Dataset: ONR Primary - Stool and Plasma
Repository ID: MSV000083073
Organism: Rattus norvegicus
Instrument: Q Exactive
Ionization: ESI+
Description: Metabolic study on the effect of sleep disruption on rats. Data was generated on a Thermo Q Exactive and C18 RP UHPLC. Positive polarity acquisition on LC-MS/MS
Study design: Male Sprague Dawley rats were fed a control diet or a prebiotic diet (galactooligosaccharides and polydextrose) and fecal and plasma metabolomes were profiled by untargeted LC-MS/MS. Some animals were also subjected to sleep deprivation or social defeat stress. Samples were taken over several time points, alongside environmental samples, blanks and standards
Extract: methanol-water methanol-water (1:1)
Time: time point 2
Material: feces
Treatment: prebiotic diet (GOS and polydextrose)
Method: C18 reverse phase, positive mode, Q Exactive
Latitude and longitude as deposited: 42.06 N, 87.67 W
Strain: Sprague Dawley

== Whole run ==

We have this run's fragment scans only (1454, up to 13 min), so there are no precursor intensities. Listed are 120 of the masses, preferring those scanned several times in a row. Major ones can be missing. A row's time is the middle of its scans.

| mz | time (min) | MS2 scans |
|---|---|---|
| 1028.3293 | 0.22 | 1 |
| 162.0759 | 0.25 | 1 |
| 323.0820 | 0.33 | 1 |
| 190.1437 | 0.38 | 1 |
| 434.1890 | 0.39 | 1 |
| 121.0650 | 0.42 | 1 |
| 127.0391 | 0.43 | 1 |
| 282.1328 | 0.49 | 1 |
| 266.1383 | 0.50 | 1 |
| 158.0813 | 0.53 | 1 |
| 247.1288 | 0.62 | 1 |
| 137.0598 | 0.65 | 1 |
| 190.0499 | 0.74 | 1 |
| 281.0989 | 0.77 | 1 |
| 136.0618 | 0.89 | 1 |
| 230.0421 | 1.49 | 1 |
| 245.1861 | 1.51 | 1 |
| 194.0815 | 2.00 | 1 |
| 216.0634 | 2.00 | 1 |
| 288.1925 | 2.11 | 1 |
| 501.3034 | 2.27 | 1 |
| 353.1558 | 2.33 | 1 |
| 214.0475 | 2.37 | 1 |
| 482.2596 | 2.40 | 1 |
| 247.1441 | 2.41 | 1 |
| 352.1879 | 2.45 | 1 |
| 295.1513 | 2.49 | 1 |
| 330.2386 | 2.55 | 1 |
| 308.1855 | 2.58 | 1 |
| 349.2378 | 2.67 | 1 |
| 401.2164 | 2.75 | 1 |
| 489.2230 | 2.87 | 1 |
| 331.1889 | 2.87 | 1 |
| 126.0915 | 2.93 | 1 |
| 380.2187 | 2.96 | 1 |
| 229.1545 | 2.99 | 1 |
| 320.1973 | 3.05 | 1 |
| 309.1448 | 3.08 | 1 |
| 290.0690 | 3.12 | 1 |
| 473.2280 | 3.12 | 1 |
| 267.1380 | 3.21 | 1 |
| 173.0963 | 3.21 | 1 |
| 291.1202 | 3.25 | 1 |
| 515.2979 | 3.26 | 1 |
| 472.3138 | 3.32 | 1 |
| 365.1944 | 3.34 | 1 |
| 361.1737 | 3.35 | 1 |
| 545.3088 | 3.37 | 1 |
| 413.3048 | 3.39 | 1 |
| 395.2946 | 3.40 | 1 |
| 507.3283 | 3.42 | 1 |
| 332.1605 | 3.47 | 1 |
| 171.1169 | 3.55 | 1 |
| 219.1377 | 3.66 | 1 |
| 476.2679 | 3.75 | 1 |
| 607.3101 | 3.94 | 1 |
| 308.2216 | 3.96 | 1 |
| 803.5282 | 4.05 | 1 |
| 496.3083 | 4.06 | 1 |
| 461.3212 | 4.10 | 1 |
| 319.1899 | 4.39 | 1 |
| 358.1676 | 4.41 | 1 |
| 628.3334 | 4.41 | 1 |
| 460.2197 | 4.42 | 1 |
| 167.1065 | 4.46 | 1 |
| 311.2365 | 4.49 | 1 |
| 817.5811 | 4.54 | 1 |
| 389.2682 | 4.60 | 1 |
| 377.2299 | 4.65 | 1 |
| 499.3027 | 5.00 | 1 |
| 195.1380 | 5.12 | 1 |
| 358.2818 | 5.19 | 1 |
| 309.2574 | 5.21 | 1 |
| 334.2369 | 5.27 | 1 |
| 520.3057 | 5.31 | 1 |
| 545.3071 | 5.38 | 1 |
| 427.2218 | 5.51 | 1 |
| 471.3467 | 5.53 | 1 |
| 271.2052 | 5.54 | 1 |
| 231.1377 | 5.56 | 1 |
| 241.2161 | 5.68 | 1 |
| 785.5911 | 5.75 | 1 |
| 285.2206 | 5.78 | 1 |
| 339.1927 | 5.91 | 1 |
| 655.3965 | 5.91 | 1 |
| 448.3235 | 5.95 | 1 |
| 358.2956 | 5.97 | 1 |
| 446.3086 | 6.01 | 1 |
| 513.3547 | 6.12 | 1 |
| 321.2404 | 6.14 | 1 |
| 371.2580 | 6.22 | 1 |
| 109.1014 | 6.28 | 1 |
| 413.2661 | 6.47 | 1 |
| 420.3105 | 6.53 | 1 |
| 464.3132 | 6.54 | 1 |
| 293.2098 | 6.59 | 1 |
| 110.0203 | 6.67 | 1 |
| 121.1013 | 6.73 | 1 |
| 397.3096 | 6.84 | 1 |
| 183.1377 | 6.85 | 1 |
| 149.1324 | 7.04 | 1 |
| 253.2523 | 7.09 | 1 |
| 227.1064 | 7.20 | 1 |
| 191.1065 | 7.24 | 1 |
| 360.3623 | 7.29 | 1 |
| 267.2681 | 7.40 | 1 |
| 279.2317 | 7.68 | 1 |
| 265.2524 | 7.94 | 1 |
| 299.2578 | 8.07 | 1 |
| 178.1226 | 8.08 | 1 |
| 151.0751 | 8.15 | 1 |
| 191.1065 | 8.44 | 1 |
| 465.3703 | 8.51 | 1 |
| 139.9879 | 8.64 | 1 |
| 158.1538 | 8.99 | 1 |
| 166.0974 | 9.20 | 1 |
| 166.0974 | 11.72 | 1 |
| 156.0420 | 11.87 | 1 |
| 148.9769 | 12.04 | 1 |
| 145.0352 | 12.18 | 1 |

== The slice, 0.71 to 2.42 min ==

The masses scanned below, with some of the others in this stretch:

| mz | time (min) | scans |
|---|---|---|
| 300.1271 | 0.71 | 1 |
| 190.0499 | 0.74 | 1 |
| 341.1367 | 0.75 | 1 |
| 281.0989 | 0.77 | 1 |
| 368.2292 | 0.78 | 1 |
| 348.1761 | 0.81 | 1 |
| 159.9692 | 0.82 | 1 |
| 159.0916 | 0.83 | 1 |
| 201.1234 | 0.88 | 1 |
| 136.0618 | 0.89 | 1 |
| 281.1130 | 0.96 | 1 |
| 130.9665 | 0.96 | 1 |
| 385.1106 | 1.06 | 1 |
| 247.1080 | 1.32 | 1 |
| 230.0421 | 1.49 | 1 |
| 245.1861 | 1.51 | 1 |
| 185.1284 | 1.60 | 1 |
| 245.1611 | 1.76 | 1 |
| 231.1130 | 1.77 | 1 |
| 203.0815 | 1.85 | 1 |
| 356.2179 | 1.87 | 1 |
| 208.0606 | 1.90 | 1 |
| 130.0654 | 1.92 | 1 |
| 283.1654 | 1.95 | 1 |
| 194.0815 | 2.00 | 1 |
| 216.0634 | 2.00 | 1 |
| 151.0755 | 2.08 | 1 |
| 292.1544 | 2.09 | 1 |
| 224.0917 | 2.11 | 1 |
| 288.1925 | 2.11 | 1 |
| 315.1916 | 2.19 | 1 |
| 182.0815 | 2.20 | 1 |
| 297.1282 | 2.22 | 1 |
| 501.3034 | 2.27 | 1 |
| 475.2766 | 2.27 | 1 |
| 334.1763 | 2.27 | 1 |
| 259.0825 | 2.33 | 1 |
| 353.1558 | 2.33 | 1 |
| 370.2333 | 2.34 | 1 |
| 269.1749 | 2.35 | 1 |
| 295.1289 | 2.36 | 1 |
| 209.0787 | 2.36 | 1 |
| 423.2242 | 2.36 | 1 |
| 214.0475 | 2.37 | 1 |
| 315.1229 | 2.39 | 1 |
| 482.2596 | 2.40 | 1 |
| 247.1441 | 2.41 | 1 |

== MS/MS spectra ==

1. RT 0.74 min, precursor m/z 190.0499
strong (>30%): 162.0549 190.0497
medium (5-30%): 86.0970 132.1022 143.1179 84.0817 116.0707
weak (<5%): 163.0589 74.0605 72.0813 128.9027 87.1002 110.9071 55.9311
Ion C10H8NO3+, likely [M+H]+ of C10H7NO3; structure open. Confidence 0.99. Likely class: Quinolines and derivatives.
Peaks: 190.0497: C10H8NO3+ (precursor); 162.0549: C9H8NO2+ loss of CO

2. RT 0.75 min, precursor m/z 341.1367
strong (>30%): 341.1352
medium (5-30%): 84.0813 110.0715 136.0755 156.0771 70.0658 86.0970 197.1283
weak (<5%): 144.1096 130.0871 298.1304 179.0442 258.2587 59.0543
Low-mass fragments fit 156.0771 C6H10N3O2+, 136.0755 C8H10NO+, 110.0715 C5H8N3+, 86.0970 C5H12N+, 84.0813 C5H10N+, 70.0658 C4H8N+.

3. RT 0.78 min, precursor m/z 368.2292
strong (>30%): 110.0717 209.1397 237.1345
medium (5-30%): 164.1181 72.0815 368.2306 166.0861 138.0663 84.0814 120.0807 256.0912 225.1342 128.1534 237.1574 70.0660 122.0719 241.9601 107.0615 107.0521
Ion C17H30N5O4+, likely [M+H]+ of C17H29N5O4; structure open. Confidence 0.95.
Peaks: 368.2306: C17H30N5O4+ (precursor); 237.1345: C11H17N4O2+; 225.1342: C10H17N4O2+; 209.1397: C10H17N4O+; 166.0861: C9H12NO2+; 164.1181: C9H14N3+; 138.0663: C6H8N3O+; 122.0719: C6H8N3+; 120.0807: C8H10N+; 110.0717: C5H8N3+; 107.0615: C6H7N2+; 84.0814: C5H10N+; 72.0815: C4H10N+; 70.0660: C4H8N+
Ranked candidates for C17H29N5O4 [M+H]+: CCC(C)C(NC(=O)C(NC(=O)C(N)Cc1cnc[nH]1)C(C)C)C(=O)O: 0.17; CC(C)CC(NC(=O)C(NC(=O)C(N)Cc1cnc[nH]1)C(C)C)C(=O)O: 0.06; other: 0.77

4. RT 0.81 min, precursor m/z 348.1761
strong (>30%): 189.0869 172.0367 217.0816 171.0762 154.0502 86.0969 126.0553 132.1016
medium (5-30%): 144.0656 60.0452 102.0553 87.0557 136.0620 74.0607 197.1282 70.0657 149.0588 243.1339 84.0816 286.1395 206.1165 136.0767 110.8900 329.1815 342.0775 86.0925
Ion C14H26N3O7+, likely [M+H]+ of C14H25N3O7; structure open. Confidence 0.94.
Peaks: 286.1395: C12H20N3O5+ loss of C2H6O2; 243.1339: C11H19N2O4+; 217.0816: C8H13N2O5+; 197.1282: C10H17N2O2+; 189.0869: C7H13N2O4+; 172.0367: C7H8O5+•; 171.0762: C7H11N2O3+; 154.0502: C7H8NO3+; 144.0656: C6H10NO3+; 136.0767: C8H10NO+; 132.1016: C6H14NO2+; 126.0553: C6H8NO2+; 102.0553: C4H8NO2+; 87.0557: C3H7N2O+; 86.0969: C5H12N+; 84.0816: C5H10N+; 74.0607: C3H8NO+; 70.0657: C4H8N+; 60.0452: C2H6NO+
Ranked candidates for C14H25N3O7 [M+H]+: Ser-Glu-Leu, CC(C)CC(NC(=O)C(CCC(=O)O)NC(=O)C(N)CO)C(=O)O: 0.24; Ser-Glu-Ile, CCC(C)C(NC(=O)C(CCC(=O)O)NC(=O)C(N)CO)C(=O)O: 0.07; other: 0.69

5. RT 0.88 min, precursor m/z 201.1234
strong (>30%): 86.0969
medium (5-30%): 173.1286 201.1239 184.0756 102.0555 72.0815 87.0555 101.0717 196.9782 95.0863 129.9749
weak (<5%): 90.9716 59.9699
Ion C9H17N2O3+, likely [M+H]+ of C9H16N2O3; structure open. Confidence 0.73.
Peaks: 201.1239: C9H17N2O3+ (precursor); 173.1286: C8H17N2O2+ loss of CO; 102.0555: C4H8NO2+ loss of C5H9NO; 101.0717: C4H9N2O+; 95.0863: C7H11+; 87.0555: C3H7N2O+; 86.0969: C5H12N+; 72.0815: C4H10N+
Ranked candidates for C9H16N2O3 [M+H]+: CC(C)CC1N=C(O)C(CO)N=C1O: 0.13; Cyclo-(Ile-Ser), CCC(C)C1NC(=O)C(CO)NC1=O: 0.04; other: 0.83

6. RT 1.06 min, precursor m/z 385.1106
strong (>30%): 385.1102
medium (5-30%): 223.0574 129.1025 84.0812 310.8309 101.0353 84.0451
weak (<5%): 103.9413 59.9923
Precursor loses C6H10O5 to 223.0574. Low-mass fragments fit 129.1025 C6H13N2O+, 101.0353 C3H5N2O2+, 84.0812 C5H10N+, 84.0451 C4H6NO+.

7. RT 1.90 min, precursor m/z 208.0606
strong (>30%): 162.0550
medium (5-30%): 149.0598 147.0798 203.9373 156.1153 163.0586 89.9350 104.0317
Ion C10H10NO4+, likely [M+H]+ of C10H9NO4; structure open. Confidence 0.88.
Peaks: 162.0550: C9H8NO2+ loss of CH2O2; 149.0598: C9H9O2+ loss of CHNO2

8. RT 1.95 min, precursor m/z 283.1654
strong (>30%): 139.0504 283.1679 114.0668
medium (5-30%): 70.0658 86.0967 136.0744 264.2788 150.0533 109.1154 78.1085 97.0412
Low-mass fragments fit 139.0504 C6H7N2O2+, 86.0967 C5H12N+.

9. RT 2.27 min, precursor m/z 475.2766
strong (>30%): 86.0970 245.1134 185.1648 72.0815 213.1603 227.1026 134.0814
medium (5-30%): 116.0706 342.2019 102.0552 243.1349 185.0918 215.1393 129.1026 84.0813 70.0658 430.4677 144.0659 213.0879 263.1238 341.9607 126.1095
Ion formula probably C21H39N4O8+. Confidence 0.74.
Peaks: 342.2019: C16H28N3O5+; 263.1238: C10H19N2O6+; 245.1134: C10H17N2O5+; 243.1349: C11H19N2O4+; 227.1026: C10H15N2O4+; 215.1393: C10H19N2O3+; 213.1603: C11H21N2O2+; 213.0879: C9H13N2O4+; 185.1648: C10H21N2O+; 185.0918: C8H13N2O3+; 144.0659: C6H10NO3+; 134.0814: C5H12NO3+; 129.1026: C6H13N2O+; 116.0706: C5H10NO2+; 102.0552: C4H8NO2+; 86.0970: C5H12N+; 84.0813: C5H10N+; 72.0815: C4H10N+; 70.0658: C4H8N+

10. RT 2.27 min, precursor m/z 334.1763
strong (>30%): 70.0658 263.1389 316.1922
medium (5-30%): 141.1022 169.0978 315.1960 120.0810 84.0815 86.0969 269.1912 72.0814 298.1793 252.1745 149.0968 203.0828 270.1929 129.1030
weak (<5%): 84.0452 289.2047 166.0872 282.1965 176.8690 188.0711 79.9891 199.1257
Likely Ala-Pro-Phe, CC(N)C(=O)N1CCCC1C(=O)NC(Cc1ccccc1)C(=O)O or a close isomer (C17H23N3O4, [M+H]+). Confidence 0.72. Likely class: Polypeptides.
Peaks: 263.1389: C14H19N2O3+ loss of C3H5NO; 188.0711: C11H10NO2+; 169.0978: C8H13N2O2+; 166.0872: C9H12NO2+; 149.0968: C10H13O+; 141.1022: C7H13N2O+; 129.1030: C6H13N2O+; 120.0810: C8H10N+; 86.0969: C5H12N+; 84.0815: C5H10N+; 84.0452: C4H6NO+; 72.0814: C4H10N+; 70.0658: C4H8N+

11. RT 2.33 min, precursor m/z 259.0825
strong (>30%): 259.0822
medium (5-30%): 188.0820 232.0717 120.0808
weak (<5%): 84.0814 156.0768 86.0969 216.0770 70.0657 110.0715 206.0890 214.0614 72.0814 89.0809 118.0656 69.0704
Ion C12H11N4O3+, likely [M+H]+ of C12H10N4O3; structure open. A better scan would help confirm this. Confidence 0.91.
Peaks: 259.0822: C12H11N4O3+ (precursor); 232.0717: C11H10N3O3+ loss of HCN; 216.0770: C11H10N3O2+ loss of HNCO; 214.0614: C11H8N3O2+ loss of CH3NO; 188.0820: C10H10N3O+ loss of C2HNO2; 118.0656: C8H8N+
Ranked candidates for C12H10N4O3 [M+H]+: 8-methoxy-7-methyl-1H-benzo[g]pteridine-2,4-dione, COc1cc2nc3[nH]c(=O)[nH]c(=O)c3nc2cc1C: 0.09; 11-hydroxylumichrome, Cc1cc2nc3[nH]c(=O)[nH]c(=O)c3nc2cc1CO: 0.06; other: 0.85

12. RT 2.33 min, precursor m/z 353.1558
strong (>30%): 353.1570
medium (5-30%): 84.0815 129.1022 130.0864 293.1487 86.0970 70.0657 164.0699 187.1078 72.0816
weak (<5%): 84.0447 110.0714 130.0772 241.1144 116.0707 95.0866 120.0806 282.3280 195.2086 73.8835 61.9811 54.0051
Low-mass fragments fit 130.0864 C6H12NO2+, 129.1022 C6H13N2O+, 120.0806 C8H10N+, 116.0707 C5H10NO2+, 110.0714 C5H8N3+, 86.0970 C5H12N+, 84.0447 C4H6NO+, 70.0657 C4H8N+.

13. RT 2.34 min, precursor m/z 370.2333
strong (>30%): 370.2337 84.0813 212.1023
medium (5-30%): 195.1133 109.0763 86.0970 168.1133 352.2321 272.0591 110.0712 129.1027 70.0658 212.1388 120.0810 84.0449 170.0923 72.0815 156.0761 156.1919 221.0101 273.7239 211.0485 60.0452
Ion formula probably C18H32N3O5+. Confidence 0.70.
Peaks: 370.2337: C18H32N3O5+ (precursor); 212.1388: C10H18N3O2+; 212.1023: C9H14N3O3+; 195.1133: C10H15N2O2+; 170.0923: C7H12N3O2+; 168.1133: C8H14N3O+; 156.0761: C6H10N3O2+; 129.1027: C6H13N2O+; 120.0810: C8H10N+; 110.0712: C5H8N3+; 109.0763: C6H9N2+; 86.0970: C5H12N+; 84.0813: C5H10N+; 84.0449: C4H6NO+; 72.0815: C4H10N+; 70.0658: C4H8N+; 60.0452: C2H6NO+

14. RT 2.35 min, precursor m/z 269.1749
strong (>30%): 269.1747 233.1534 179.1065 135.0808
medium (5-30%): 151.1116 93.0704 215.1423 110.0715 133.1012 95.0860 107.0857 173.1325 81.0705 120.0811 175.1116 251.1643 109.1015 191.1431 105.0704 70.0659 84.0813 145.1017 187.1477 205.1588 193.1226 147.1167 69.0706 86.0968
Precursor loses H2O to 251.1643, 2 H2O to 233.1534, CH2O2 + H2O to 205.1588. Low-mass fragments fit 151.1116 C10H15O+, 147.1167 C11H15+, 135.0808 C9H11O+, 133.1012 C10H13+, 120.0811 C8H10N+, 110.0715 C5H8N3+, 109.1015 C8H13+, 107.0857 C8H11+, 105.0704 C8H9+, 95.0860 C7H11+, 93.0704 C7H9+, 86.0968 C5H12N+, 84.0813 C5H10N+, 81.0705 C6H9+.

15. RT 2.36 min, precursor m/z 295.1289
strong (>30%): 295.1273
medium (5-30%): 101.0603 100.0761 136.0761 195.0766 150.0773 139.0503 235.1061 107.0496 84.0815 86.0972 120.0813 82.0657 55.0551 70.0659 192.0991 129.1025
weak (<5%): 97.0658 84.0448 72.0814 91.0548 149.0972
Formula candidates: C14H19N2O5+, score 0.41. Low-mass fragments fit 150.0773 C6H8N5+, 139.0503 C6H7N2O2+, 136.0761 C8H10NO+, 129.1025 C6H13N2O+, 120.0813 C8H10N+, 107.0496 C7H7O+, 101.0603 C5H9O2+, 100.0761 C5H10NO+, 91.0548 C7H7+, 84.0815 C5H10N+, 84.0448 C4H6NO+, 82.0657 C5H8N+, 72.0814 C4H10N+.

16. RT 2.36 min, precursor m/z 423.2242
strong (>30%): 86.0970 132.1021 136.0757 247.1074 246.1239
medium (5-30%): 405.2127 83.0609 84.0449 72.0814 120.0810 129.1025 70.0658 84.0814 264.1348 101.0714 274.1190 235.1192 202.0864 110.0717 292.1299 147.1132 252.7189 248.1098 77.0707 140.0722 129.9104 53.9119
Ion C20H31N4O6+, likely [M+H]+ of C20H30N4O6; structure open. Confidence 0.99. Likely class: Polypeptides.
Peaks: 405.2127: C20H29N4O5+ loss of H2O; 292.1299: C14H18N3O4+; 274.1190: C14H16N3O3+; 264.1348: C13H18N3O3+; 247.1074: C13H15N2O3+; 246.1239: C13H16N3O2+; 235.1192: C11H15N4O2+; 202.0864: C12H12NO2+; 147.1132: C6H15N2O2+; 136.0757: C8H10NO+; 132.1021: C6H14NO2+; 129.1025: C6H13N2O+; 120.0810: C8H10N+; 110.0717: C5H8N3+; 101.0714: C4H9N2O+; 86.0970: C5H12N+; 84.0814: C5H10N+; 84.0449: C4H6NO+; 83.0609: C4H7N2+; 77.0707: C2H9N2O+; 72.0814: C4H10N+; 70.0658: C4H8N+
Ranked candidates for C20H30N4O6 [M+H]+: Gln-Tyr-Leu, CC(C)CC(NC(=O)C(Cc1ccc(O)cc1)NC(=O)C(N)CCC(N)=O)C(=O)O: 0.17; Gln-Tyr-Ile, CCC(C)C(NC(=O)C(Cc1ccc(O)cc1)NC(=O)C(N)CCC(N)=O)C(=O)O: 0.14; other: 0.69

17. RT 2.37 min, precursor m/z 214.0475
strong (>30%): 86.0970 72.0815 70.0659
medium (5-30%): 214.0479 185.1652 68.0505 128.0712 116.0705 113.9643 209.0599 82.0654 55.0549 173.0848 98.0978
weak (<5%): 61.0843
Ion formula probably C10H9NNaO3+. This ion alone may not settle the call. Some main peaks are unassigned, so the spectrum may be mixed.

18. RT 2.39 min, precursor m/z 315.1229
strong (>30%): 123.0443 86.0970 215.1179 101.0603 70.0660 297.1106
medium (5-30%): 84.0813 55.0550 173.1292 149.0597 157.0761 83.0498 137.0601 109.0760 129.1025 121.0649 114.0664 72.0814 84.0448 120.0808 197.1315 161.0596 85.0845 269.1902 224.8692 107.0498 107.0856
Low-mass fragments fit 173.1292 C8H17N2O2+, 157.0761 C10H9N2+, 137.0601 C8H9O2+, 129.1025 C6H13N2O+, 123.0443 C7H7O2+, 121.0649 C8H9O+, 120.0808 C8H10N+, 114.0664 C4H8N3O+, 109.0760 C6H9N2+, 107.0856 C8H11+, 107.0498 C7H7O+, 101.0603 C5H9O2+, 86.0970 C5H12N+, 84.0813 C5H10N+, 84.0448 C4H6NO+, 83.0498 C5H7O+, 72.0814 C4H10N+.

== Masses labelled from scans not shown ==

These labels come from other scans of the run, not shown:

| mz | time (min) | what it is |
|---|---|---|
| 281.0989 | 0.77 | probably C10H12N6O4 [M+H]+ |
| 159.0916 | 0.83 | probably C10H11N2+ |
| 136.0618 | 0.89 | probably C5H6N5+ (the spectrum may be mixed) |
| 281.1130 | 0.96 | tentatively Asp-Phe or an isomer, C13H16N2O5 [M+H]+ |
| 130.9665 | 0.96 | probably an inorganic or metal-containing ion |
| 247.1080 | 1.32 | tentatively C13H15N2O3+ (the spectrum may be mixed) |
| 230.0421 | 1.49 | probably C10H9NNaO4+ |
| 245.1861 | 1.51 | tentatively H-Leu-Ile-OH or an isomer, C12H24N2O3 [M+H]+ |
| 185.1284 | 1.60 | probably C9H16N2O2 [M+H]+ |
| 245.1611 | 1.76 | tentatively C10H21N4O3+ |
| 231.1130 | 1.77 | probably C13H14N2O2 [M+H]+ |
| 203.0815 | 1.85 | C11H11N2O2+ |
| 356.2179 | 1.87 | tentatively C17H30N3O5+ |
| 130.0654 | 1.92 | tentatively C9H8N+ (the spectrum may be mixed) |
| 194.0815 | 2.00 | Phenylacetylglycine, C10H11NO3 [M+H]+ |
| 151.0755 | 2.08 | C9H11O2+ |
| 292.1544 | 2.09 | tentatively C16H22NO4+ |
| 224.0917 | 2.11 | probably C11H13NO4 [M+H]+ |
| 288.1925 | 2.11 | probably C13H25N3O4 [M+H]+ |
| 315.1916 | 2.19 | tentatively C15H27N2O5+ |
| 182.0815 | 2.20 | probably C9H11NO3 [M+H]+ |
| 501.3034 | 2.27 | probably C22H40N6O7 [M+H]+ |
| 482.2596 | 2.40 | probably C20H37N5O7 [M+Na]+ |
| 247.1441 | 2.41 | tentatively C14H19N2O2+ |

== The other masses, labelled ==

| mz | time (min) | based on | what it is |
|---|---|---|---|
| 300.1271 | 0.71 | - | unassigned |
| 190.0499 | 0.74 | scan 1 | probably C10H7NO3 [M+H]+ |
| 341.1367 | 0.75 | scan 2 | unassigned |
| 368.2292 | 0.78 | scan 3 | probably C17H29N5O4 [M+H]+ |
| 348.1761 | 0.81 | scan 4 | probably C14H25N3O7 [M+H]+ |
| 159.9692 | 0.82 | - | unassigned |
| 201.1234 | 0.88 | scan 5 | probably C9H16N2O3 [M+H]+ |
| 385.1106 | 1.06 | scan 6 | unassigned |
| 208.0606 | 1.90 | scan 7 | probably C10H9NO4 [M+H]+ |
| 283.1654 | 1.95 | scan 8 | unassigned |
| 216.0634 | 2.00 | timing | probably [M+Na]+ of the molecule that gives 194.0815 (Phenylacetylglycine) |
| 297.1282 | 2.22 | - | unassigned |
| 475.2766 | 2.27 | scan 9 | tentatively C21H39N4O8+ |
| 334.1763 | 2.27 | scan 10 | likely Ala-Pro-Phe or an isomer, C17H23N3O4 [M+H]+ |
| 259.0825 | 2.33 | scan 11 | probably C12H10N4O3 [M+H]+ |
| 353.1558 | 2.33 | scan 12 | unassigned |
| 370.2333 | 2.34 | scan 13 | tentatively C18H32N3O5+ |
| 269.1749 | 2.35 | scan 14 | unassigned |
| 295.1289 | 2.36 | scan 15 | unassigned |
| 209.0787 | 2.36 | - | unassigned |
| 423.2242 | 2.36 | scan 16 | probably C20H30N4O6 [M+H]+ |
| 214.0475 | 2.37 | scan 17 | tentatively C10H9NNaO3+ (the spectrum may be mixed) |
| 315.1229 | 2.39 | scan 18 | unassigned |

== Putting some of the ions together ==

- At 2.00 min, 2 masses probably come from one molecule, Phenylacetylglycine (C10H11NO3): 194.0815 [M+H]+ and 216.0634 [M+Na]+.